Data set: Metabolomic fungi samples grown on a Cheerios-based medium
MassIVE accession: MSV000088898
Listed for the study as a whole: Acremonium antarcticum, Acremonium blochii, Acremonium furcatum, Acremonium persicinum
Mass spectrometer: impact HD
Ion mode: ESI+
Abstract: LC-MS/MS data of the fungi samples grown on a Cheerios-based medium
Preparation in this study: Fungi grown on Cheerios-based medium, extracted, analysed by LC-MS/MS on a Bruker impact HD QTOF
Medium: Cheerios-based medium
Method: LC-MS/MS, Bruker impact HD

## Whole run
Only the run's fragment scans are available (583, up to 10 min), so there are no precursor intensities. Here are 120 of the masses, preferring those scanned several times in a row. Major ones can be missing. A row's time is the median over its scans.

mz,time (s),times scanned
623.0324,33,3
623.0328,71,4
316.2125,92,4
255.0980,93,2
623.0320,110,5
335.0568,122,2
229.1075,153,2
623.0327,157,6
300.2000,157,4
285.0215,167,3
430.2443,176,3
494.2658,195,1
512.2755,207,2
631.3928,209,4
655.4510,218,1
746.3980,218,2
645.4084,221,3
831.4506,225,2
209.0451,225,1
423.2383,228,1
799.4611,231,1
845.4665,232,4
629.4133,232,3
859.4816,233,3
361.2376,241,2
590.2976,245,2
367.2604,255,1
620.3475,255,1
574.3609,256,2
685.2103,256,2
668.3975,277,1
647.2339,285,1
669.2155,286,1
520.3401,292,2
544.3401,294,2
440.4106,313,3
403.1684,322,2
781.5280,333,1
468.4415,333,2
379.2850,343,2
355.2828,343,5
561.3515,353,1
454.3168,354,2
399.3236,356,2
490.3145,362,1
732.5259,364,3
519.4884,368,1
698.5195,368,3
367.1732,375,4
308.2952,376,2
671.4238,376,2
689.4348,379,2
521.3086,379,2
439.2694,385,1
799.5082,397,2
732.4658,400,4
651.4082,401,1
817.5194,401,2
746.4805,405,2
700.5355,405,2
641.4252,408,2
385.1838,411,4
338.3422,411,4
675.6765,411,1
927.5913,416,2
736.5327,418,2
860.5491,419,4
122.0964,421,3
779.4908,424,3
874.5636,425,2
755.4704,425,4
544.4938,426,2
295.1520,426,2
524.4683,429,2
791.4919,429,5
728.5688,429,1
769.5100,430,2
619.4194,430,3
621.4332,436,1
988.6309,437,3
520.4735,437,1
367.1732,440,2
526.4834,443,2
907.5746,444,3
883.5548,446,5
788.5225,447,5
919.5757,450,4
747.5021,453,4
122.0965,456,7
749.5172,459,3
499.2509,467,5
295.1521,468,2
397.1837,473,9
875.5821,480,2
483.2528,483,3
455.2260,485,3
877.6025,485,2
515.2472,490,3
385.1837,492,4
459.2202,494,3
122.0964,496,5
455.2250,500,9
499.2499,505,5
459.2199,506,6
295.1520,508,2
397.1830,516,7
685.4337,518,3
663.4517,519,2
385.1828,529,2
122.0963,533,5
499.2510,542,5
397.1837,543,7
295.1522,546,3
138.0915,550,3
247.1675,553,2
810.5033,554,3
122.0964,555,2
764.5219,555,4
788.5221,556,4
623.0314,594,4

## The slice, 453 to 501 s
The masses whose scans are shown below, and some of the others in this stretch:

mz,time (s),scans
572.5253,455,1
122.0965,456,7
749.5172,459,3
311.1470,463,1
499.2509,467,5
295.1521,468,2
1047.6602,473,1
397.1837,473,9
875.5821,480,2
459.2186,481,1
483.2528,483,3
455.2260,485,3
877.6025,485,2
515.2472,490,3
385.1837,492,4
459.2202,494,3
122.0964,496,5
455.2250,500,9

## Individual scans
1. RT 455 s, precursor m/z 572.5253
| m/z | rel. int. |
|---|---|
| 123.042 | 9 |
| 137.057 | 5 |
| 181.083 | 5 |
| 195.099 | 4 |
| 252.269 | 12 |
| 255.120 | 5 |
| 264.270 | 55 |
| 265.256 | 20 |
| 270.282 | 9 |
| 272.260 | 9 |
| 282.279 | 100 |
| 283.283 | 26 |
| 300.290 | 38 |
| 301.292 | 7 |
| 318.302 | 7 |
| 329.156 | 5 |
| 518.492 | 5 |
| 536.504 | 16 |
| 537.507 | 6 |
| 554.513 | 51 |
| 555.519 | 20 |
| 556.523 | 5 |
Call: Ion C34H70NO5+, likely [M+H]+ of C34H69NO5; structure open. Confidence 0.98.
Fragment ions:
252.269 C17H34N+
264.270 C18H34N+
272.260 C16H34NO2+
282.279 C18H36NO+
300.290 C18H38NO2+
318.302 C18H40NO3+
518.492 C34H64NO2+ (loss of 3 H2O)
536.504 C34H66NO3+ (loss of 2 H2O)
554.513 C34H68NO4+ (loss of H2O)

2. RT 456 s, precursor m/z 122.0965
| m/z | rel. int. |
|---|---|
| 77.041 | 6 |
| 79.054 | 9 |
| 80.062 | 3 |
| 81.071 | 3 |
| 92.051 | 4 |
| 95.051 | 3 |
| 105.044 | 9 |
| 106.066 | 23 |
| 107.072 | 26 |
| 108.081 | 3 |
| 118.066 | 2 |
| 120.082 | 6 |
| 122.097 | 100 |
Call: Ion C8H12N+, likely [M+H]+ of C8H11N; structure open. Confidence 0.99. Likely class: Pyridines and derivatives.
Fragment ions:
79.054 C6H7+ (loss of C2H5N)
106.066 C7H8N+ (loss of CH4)
108.081 C7H10N+ (loss of CH2)
122.097 precursor
Ranked candidates for C8H11N [M+H]+:
2,4,6-Trimethylpyridine, Cc1cc(C)nc(C)c1, p=0.38
2,3,6-trimethylpyridine, Cc1ccc(C)c(C)n1, p=0.04
something else, p=0.58

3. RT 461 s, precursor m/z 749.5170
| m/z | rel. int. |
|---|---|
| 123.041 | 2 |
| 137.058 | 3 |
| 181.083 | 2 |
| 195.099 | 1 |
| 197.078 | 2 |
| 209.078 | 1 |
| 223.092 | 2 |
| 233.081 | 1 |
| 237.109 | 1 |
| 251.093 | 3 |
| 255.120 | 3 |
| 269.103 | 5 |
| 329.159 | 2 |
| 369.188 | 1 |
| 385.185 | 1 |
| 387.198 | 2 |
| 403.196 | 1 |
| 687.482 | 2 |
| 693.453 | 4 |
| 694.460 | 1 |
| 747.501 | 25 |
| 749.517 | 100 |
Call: Losses from the precursor: C4H8 to 693.453. Candidate ion formulas, none certain: C41H74NaO10+, score 0.14. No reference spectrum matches.

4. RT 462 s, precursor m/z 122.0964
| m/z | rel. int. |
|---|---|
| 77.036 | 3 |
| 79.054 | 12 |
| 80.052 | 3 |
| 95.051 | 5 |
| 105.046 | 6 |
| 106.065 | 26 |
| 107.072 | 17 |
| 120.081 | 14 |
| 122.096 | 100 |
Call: The ion is C8H12N+. Confidence 1.00.
Fragment ions:
79.054 C6H7+ (loss of C2H5N)
106.065 C7H8N+ (loss of CH4)
122.096 precursor

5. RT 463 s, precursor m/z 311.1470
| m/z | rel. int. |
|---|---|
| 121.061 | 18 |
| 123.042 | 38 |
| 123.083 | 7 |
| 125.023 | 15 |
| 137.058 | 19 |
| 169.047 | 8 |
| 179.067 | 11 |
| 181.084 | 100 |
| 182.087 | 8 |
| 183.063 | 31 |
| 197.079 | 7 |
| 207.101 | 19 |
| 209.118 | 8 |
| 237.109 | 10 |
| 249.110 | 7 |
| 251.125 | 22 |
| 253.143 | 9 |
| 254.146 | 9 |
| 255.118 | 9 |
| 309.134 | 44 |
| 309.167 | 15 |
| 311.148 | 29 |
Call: Ion formula probably C14H24NaO6+. This spectrum alone may not be enough to confirm it. Confidence 0.63.
Fragment ions:
121.061 C6H10NaO+
125.023 C6H5O3+
169.047 C6H10NaO4+
179.067 C8H12NaO3+
183.063 C7H12NaO4+
197.079 C8H14NaO4+
207.101 C12H15O3+
209.118 C12H17O3+
237.109 C11H18NaO4+ (loss of C3H6O2)
251.125 C12H20NaO4+ (loss of C2H4O2)
253.143 C14H21O4+
255.118 C11H20NaO5+ (loss of C3H4O)
311.148 precursor

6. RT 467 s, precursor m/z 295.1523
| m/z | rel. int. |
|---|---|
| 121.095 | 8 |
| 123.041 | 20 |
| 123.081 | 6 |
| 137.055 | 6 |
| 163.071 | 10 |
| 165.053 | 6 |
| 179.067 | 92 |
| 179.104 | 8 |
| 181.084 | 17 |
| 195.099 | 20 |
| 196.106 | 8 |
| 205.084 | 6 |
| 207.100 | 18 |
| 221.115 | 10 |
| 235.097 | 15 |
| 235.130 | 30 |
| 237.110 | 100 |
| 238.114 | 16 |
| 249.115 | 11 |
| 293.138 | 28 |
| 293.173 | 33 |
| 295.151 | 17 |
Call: Ion formula probably C14H24NaO5+. Confidence 0.80.
Fragment ions:
123.081 C8H11O+
163.071 C8H12NaO2+
165.053 C7H10NaO3+
179.067 C8H12NaO3+
179.104 C9H16NaO2+
181.084 C8H14NaO3+
195.099 C9H16NaO3+
235.130 C12H20NaO3+ (loss of C2H4O2)
295.151 precursor
Ranked candidates for C14H24O5 [M+Na]+:
1,2-bis[(4S)-2,2-dimethyl-1,3-dioxolan-4-yl]but-3-en-2-ol, C=CC(O)(CC1COC(C)(C)O1)C1COC(C)(C)O1, p=0.16
something else, p=0.84

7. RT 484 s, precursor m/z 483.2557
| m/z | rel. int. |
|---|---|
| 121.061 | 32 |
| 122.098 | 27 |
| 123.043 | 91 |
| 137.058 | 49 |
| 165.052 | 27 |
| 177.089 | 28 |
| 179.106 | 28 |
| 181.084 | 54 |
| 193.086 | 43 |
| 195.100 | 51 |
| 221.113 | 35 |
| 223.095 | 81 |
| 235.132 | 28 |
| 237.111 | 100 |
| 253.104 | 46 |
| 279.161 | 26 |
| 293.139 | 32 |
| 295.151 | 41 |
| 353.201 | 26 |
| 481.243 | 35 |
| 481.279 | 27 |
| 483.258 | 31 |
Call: Ion formula probably C23H40NaO9+. This scan alone may not settle the call. Confidence 0.60.
Fragment ions:
121.061 C6H10NaO+
165.052 C7H10NaO3+
177.089 C9H14NaO2+
179.106 C11H15O2+
181.084 C8H14NaO3+
193.086 C11H13O3+
221.113 C11H18NaO3+
235.132 C14H19O3+
295.151 C14H24NaO5+
483.258 precursor

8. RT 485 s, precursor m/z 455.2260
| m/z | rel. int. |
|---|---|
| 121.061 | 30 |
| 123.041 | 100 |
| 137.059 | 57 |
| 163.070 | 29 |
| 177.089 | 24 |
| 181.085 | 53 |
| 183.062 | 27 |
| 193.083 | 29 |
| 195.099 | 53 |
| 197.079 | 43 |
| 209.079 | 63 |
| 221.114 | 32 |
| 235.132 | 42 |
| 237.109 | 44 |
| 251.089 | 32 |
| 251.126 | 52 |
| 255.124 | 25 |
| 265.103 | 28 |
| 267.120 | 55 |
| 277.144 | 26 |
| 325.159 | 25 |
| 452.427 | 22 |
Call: Ion C21H36NaO9+, likely [M+Na]+ of C21H36O9; structure open. This scan alone may not settle the call. Confidence 0.75.
Fragment ions:
121.061 C6H10NaO+
177.089 C9H14NaO2+
183.062 C7H12NaO4+
193.083 C9H14NaO3+
195.099 C9H16NaO3+
197.079 C8H14NaO4+
221.114 C11H18NaO3+
237.109 C11H18NaO4+
251.089 C11H16NaO5+
255.124 C13H19O5+
265.103 C12H18NaO5+
325.159 C15H26NaO6+

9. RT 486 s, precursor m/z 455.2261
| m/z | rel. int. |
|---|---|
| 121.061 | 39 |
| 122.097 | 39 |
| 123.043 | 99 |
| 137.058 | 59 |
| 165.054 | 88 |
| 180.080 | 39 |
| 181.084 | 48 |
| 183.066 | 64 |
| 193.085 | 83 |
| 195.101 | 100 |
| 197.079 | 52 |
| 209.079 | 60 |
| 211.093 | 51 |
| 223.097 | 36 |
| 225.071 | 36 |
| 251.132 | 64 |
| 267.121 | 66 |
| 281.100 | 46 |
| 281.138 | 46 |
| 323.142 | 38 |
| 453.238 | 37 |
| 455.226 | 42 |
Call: Ion C21H36NaO9+, likely [M+Na]+ of C21H36O9; structure open. This scan alone may not settle the call. Confidence 0.74.
Fragment ions:
165.054 C9H9O3+
181.084 C8H14NaO3+
183.066 C9H11O4+
195.101 C11H15O3+
211.093 C9H16NaO4+
223.097 C12H15O4+
281.100 C12H18NaO6+
281.138 C15H21O5+
455.226 precursor

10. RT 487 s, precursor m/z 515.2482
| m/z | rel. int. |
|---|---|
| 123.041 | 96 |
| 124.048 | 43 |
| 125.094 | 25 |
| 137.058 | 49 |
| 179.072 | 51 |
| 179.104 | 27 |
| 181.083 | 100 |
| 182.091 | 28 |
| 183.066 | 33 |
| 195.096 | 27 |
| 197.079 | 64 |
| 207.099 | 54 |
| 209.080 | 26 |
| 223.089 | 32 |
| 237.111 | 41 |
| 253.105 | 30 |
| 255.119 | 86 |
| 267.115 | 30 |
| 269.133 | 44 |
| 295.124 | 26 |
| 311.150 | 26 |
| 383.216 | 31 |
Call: Ion formula probably C23H40NaO11+. This scan alone may not settle the call. Confidence 0.66.
Fragment ions:
125.094 C6H14NaO+
179.104 C9H16NaO2+
181.083 C8H14NaO3+
183.066 C9H11O4+
237.111 C13H17O4+
255.119 C11H20NaO5+
311.150 C16H23O6+

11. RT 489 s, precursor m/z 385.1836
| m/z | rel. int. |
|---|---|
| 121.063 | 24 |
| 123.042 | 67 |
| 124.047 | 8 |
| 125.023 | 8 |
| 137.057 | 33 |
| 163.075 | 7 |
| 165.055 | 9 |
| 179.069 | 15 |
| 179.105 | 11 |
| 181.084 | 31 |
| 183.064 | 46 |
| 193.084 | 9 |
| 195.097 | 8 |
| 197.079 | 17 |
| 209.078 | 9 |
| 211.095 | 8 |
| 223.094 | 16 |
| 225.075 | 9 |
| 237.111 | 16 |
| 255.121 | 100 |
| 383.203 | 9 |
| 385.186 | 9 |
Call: Ion formula probably C17H30NaO8+. Confidence 0.60.
Fragment ions:
121.063 C6H10NaO+
125.023 C6H5O3+
163.075 C10H11O2+
165.055 C9H9O3+
223.094 C10H16NaO4+
225.075 C9H14NaO5+
237.111 C11H18NaO4+
385.186 precursor

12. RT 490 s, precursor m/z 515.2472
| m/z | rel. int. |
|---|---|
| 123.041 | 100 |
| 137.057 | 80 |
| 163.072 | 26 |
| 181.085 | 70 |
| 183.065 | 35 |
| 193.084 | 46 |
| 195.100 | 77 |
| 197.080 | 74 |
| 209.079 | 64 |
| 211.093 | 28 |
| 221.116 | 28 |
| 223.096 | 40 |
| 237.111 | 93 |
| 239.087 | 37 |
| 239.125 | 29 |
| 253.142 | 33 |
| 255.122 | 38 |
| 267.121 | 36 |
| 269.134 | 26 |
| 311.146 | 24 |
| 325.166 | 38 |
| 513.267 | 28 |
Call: Ion formula probably C23H40NaO11+. This scan alone may not settle the call. Confidence 0.58.
Fragment ions:
163.072 C8H12NaO2+
181.085 C10H13O3+
183.065 C9H11O4+
197.080 C10H13O4+
211.093 C9H16NaO4+
223.096 C12H15O4+
239.125 C11H20NaO4+
255.122 C13H19O5+
269.134 C12H22NaO5+
325.166 C17H25O6+

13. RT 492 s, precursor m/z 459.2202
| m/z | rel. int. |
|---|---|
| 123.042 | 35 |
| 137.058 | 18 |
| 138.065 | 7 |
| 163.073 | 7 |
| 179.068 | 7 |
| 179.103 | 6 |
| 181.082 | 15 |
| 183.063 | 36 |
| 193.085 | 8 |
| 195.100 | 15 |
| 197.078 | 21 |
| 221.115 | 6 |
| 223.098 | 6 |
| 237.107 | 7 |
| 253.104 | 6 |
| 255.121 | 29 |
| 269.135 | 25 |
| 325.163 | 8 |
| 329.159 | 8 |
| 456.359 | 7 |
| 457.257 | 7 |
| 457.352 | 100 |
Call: Reads as magnesium adduct ion (MgC16H38N3O8Cl+). Confidence 0.85.

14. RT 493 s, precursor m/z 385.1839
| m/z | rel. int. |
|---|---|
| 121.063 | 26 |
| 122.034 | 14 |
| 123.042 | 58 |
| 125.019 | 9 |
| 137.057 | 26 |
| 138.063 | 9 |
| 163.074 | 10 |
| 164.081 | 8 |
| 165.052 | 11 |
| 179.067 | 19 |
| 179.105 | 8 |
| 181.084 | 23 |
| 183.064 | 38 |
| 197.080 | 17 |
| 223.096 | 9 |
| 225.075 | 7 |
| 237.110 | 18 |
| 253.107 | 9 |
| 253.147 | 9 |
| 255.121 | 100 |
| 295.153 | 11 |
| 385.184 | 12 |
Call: Ion formula probably C17H30NaO8+. Confidence 0.60.
Fragment ions:
121.063 C6H10NaO+
163.074 C10H11O2+
165.052 C7H10NaO3+
179.067 C8H12NaO3+
181.084 C8H14NaO3+
197.080 C10H13O4+
237.110 C11H18NaO4+
385.184 precursor

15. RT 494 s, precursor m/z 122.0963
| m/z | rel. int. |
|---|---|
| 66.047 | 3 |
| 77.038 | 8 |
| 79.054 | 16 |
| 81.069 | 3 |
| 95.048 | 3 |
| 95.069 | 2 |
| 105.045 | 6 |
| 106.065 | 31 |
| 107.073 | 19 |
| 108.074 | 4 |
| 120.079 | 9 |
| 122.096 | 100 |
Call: The ion is C8H12N+. Confidence 0.92.
Fragment ions:
77.038 C6H5+ (loss of C2H7N)
79.054 C6H7+ (loss of C2H5N)
81.069 C6H9+ (loss of C2H3N)
106.065 C7H8N+ (loss of CH4)
122.096 precursor

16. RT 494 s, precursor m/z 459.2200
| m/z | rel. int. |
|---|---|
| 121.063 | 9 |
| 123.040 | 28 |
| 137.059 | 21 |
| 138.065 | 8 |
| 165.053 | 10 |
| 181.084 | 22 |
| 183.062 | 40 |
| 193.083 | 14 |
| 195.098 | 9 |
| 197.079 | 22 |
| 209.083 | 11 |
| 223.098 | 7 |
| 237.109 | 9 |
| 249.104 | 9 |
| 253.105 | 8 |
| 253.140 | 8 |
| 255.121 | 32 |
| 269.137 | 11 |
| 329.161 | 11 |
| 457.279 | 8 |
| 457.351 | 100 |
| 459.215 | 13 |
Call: Reads as magnesium adduct ion (MgC16H38N3O8Cl+). Confidence 0.85.

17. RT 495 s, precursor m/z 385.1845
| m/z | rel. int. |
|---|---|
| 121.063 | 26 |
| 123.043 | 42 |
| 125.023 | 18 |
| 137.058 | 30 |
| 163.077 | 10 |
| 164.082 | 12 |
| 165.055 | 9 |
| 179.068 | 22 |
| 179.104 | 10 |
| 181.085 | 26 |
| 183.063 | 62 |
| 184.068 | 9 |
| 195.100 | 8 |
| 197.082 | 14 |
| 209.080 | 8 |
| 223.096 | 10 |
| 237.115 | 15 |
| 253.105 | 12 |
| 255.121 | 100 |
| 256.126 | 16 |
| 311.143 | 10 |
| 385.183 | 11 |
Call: Ion formula probably C17H30NaO8+. Confidence 0.60.
Fragment ions:
121.063 C6H10NaO+
125.023 C6H5O3+
165.055 C9H9O3+
179.068 C8H12NaO3+
179.104 C9H16NaO2+
181.085 C10H13O3+
183.063 C7H12NaO4+
197.082 C10H13O4+
253.105 C11H18NaO5+
385.183 precursor

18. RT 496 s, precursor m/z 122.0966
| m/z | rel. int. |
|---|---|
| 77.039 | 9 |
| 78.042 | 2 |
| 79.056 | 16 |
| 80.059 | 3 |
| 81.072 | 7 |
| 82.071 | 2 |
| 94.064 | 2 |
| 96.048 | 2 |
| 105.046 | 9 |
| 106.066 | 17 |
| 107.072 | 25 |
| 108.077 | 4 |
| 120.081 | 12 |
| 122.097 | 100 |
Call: Ion C8H12N+, likely [M+H]+ of C8H11N; structure open. This scan alone may not settle the call. Confidence 0.92.
Fragment ions:
77.039 C6H5+ (loss of C2H7N)
94.064 C6H8N+ (loss of C2H4)
106.066 C7H8N+ (loss of CH4)
122.097 precursor
Ranked candidates for C8H11N [M+H]+:
2,4,6-Trimethylpyridine, Cc1cc(C)nc(C)c1, p=0.35
2,3,6-trimethylpyridine, Cc1ccc(C)c(C)n1, p=0.04
something else, p=0.61

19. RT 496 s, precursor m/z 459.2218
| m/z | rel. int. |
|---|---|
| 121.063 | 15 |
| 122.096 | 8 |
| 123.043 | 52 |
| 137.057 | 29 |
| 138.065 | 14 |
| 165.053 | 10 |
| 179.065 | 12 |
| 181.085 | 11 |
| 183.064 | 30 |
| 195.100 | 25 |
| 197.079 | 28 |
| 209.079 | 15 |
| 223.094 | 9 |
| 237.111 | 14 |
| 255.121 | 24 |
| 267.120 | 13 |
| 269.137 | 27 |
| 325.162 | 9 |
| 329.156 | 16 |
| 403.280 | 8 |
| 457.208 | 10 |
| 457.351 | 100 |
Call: Reads as magnesium adduct ion (MgC16H38N3O8Cl+). Confidence 0.85.

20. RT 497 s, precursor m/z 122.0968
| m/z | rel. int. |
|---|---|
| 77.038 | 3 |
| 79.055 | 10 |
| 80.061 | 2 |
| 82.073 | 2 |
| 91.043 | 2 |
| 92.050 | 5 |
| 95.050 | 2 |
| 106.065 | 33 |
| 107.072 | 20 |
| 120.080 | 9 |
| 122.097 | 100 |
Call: Ion C8H12N+, likely [M+H]+ of C8H11N; structure open. Confidence 0.87.
Fragment ions:
77.038 C6H5+ (loss of C2H7N)
79.055 C6H7+ (loss of C2H5N)
92.050 C6H6N+ (loss of C2H6)
106.065 C7H8N+ (loss of CH4)
122.097 precursor
Ranked candidates for C8H11N [M+H]+:
2,4,6-Trimethylpyridine, Cc1cc(C)nc(C)c1, p=0.21
3,5-Xylidine, Cc1cc(C)cc(N)c1, p=0.04
2,3-Xylidine, Cc1cccc(N)c1C, p=0.03
2,4-Dimethylaniline, Cc1ccc(N)c(C)c1, p=0.03
something else, p=0.69

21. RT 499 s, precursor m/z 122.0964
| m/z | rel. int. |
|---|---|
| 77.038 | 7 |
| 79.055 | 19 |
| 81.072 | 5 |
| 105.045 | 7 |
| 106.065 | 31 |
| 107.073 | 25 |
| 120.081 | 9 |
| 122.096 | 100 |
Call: The ion is C8H12N+. Confidence 1.00.
Fragment ions:
77.038 C6H5+ (loss of C2H7N)
79.055 C6H7+ (loss of C2H5N)
106.065 C7H8N+ (loss of CH4)
122.096 precursor

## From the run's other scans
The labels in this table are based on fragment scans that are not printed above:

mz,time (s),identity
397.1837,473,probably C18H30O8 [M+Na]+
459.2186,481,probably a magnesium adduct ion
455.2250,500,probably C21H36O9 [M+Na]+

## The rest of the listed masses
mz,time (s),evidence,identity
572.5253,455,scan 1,probably C34H69NO5 [M+H]+
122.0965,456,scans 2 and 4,probably C8H11N [M+H]+
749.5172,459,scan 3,unassigned
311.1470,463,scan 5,tentatively C14H24NaO6+
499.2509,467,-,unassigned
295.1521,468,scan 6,tentatively C14H24NaO5+
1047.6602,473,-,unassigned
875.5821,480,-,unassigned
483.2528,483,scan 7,tentatively C23H40NaO9+
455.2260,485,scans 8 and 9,probably C21H36O9 [M+Na]+
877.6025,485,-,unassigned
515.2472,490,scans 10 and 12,tentatively C23H40NaO11+
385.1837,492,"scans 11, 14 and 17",tentatively C17H30NaO8+
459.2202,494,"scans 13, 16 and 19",probably a magnesium adduct ion
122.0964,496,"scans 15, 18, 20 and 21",probably C8H11N [M+H]+